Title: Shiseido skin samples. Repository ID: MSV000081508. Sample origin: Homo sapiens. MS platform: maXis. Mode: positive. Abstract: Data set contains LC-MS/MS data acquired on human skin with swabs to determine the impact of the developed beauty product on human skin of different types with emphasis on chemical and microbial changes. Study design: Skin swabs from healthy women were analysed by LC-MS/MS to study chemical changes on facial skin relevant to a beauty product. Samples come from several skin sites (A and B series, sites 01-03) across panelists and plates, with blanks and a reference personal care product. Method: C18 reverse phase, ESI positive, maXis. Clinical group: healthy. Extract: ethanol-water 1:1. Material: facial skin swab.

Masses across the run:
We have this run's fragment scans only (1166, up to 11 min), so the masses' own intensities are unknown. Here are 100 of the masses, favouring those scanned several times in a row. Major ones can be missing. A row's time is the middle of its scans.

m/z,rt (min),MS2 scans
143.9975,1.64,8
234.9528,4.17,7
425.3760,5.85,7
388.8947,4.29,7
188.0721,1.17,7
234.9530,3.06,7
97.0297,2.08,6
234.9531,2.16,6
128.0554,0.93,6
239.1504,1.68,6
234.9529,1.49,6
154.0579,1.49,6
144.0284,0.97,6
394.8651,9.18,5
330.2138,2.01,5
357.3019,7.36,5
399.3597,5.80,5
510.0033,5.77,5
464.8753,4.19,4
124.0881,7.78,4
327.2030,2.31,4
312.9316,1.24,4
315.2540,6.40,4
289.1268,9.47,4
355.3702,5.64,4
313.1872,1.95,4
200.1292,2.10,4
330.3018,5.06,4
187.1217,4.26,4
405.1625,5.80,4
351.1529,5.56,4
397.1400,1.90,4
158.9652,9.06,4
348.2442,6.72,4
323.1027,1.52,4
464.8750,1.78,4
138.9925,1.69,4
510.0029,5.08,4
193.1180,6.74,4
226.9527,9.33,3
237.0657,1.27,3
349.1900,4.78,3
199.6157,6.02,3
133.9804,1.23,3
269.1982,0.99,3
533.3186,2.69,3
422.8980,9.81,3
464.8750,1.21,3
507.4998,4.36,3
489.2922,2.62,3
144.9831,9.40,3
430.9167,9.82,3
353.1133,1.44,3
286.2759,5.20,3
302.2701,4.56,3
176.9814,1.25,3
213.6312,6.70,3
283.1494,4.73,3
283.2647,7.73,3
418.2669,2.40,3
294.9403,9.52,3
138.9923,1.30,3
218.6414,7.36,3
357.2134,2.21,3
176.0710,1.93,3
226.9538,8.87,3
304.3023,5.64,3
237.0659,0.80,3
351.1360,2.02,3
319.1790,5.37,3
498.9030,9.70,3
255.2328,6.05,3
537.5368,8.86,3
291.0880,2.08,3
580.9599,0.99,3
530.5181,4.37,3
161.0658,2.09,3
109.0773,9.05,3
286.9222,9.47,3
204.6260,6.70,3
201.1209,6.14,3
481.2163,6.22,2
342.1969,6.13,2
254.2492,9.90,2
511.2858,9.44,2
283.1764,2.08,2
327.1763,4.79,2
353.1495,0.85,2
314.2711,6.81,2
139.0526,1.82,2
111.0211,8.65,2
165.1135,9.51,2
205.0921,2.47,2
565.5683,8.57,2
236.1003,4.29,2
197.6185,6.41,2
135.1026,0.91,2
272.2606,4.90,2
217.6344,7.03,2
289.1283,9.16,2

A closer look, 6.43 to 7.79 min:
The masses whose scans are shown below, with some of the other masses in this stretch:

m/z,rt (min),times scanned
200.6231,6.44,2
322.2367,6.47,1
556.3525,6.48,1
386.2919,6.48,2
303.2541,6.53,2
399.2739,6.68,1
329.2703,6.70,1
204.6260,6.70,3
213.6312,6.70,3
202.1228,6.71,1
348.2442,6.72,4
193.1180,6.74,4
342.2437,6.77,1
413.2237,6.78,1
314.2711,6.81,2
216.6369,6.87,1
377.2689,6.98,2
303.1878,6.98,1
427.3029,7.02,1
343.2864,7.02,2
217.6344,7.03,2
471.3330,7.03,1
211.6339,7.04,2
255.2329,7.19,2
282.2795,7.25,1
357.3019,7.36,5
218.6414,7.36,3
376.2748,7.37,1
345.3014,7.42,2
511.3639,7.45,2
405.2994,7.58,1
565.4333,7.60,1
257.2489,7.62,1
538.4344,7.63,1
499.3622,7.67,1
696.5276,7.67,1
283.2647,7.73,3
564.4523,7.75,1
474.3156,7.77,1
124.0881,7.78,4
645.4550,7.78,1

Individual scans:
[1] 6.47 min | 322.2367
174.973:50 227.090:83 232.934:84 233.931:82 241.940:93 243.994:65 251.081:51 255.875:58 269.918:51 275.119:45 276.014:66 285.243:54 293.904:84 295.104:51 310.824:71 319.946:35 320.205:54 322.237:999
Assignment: The ion is C17H33NNaO3+. This ion alone may not settle the call.

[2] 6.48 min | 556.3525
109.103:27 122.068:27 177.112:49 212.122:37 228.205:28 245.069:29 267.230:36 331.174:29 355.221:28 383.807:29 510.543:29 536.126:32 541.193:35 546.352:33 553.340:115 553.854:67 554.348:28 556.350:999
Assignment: By mass alone: 109.103 C8H13+.

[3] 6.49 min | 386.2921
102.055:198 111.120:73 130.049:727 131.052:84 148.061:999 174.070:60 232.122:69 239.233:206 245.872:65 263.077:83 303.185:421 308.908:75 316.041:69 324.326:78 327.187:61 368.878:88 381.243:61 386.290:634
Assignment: Tentatively N-Palmitoyl glutamic acid, CCCCCCCCCCCCCCCC(=O)NC(CCC(=O)O)C(=O)O or a related isomer (C21H39NO5, [M+H]+). Likely class: Carboxylic acids and derivatives.
Candidates for C21H39NO5 [M+H]+, with the chance of each:
  N-Palmitoyl glutamic acid, CCCCCCCCCCCCCCCC(=O)NC(CCC(=O)O)C(=O)O: 43%
  not listed: 57%

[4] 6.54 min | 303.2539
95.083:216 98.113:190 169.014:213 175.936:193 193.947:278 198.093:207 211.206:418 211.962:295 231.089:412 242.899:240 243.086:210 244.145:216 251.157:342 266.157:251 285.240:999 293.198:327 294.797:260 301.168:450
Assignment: Tentatively the lipid MG 14:0 (C17H34O4, [M+H]+). Some main peaks are unassigned, so the spectrum may be mixed.

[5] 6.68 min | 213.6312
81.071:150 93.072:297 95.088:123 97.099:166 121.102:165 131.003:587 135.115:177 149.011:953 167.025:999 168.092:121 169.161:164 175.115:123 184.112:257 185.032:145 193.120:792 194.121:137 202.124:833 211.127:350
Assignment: No annotation.

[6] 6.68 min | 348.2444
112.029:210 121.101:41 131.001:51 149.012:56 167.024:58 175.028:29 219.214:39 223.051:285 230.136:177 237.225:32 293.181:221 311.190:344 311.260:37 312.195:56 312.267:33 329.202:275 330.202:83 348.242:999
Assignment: No annotation.

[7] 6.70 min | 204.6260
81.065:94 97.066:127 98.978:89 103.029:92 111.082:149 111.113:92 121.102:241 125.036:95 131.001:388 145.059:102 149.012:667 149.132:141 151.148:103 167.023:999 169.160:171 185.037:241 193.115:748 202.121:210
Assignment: No annotation.

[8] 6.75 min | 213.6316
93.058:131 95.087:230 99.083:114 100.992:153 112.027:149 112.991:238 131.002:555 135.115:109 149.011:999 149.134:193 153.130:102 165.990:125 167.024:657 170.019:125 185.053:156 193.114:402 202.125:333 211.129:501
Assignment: Not annotated.

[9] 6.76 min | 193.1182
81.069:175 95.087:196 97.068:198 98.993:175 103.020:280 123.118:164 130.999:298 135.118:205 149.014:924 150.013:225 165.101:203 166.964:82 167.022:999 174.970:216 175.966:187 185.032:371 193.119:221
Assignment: Not annotated.

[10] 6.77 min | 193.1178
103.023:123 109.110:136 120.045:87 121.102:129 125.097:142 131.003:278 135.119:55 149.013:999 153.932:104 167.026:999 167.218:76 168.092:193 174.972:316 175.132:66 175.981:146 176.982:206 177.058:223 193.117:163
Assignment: Unassigned.

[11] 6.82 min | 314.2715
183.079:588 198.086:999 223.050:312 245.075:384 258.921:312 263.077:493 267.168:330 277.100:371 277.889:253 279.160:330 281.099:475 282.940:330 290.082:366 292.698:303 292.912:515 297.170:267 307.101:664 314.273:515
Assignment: Tentative composition C18H36NO3+. A better scan would help confirm this. Some main peaks are unassigned, so the spectrum may be mixed.

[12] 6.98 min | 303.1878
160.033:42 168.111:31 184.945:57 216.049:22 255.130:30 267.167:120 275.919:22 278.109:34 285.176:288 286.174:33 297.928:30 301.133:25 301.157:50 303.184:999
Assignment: Mass differences fit H2O to 285.176, 2 H2O to 267.167.

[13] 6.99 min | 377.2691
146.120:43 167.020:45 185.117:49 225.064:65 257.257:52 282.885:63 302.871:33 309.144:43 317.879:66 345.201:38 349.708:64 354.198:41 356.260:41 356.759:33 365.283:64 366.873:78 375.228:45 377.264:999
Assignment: Tentative composition C21H38NaO4+. This ion alone may not settle the call.

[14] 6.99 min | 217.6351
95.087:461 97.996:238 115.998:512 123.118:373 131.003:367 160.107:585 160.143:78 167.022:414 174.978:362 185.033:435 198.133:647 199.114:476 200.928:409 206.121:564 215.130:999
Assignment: No annotation.

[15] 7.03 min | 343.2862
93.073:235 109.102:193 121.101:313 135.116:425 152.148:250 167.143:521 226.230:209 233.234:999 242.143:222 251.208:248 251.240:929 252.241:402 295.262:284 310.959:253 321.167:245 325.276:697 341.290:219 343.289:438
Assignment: Tentative composition C20H39O4+.

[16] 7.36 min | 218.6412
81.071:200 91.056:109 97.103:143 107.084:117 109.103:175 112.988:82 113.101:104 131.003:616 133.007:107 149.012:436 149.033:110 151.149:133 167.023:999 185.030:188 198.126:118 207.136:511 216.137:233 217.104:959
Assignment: Unassigned.

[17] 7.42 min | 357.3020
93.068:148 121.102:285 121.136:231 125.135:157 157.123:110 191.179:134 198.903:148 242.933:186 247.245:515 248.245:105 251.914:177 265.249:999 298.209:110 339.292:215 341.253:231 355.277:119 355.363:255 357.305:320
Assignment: Tentative composition C21H41O4+. Some main peaks are unassigned, so the spectrum may be mixed.

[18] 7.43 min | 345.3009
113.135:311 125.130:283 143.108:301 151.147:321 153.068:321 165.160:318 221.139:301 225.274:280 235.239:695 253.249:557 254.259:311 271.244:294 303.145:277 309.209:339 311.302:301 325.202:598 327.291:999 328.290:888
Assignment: Tentative composition C20H41O4+. Some main peaks are unassigned, so the spectrum may be mixed.

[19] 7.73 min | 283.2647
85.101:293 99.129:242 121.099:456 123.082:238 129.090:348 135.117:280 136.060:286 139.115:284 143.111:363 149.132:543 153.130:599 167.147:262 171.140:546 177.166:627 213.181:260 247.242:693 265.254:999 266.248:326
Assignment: The ion is C18H35O2+. Some main peaks are unassigned, so the spectrum may be mixed.

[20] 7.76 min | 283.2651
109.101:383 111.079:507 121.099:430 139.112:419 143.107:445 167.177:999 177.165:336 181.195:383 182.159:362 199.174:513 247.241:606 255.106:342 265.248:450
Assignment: Ion C18H35O2+, likely [M+H]+ of C18H34O2; structure open.
Candidates for C18H34O2 [M+H]+, with the chance of each:
  5-tetradecyloxolan-2-one, CCCCCCCCCCCCCCC1CCC(=O)O1: 11%
  not listed: 89%

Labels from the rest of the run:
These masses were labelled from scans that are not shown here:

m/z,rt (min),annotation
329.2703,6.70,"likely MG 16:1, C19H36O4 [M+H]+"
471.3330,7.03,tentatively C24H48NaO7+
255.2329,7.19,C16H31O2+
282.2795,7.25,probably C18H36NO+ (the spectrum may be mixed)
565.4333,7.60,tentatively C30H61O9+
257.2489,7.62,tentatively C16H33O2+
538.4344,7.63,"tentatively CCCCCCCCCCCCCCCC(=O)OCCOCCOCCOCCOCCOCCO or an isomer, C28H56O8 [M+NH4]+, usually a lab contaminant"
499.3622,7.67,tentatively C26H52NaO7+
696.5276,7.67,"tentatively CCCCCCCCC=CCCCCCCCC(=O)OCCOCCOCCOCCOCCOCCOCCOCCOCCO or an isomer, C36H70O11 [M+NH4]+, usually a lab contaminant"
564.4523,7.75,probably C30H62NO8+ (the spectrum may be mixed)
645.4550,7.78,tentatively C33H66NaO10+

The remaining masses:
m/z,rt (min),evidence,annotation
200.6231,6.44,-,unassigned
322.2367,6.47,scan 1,probably C17H33NNaO3+
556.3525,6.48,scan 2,unassigned
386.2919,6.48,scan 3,"tentatively N-Palmitoyl glutamic acid or an isomer, C21H39NO5 [M+H]+"
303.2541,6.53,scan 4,"tentatively MG 14:0, C17H34O4 [M+H]+ (the spectrum may be mixed)"
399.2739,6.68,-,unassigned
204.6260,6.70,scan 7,unassigned
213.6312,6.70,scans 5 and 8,unassigned
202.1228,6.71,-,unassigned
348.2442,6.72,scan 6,unassigned
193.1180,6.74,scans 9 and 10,unassigned
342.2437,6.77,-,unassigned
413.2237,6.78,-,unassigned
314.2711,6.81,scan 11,tentatively C18H36NO3+ (the spectrum may be mixed)
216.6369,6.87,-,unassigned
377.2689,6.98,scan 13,tentatively C21H38NaO4+
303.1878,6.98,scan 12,unassigned
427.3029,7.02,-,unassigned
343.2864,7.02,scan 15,tentatively C20H39O4+
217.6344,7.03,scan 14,unassigned
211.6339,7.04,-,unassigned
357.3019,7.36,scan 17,tentatively C21H41O4+ (the spectrum may be mixed)
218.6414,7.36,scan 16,unassigned
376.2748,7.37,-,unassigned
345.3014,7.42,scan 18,tentatively C20H41O4+ (the spectrum may be mixed)
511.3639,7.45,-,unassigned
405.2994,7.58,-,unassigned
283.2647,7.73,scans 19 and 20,probably C18H34O2 [M+H]+
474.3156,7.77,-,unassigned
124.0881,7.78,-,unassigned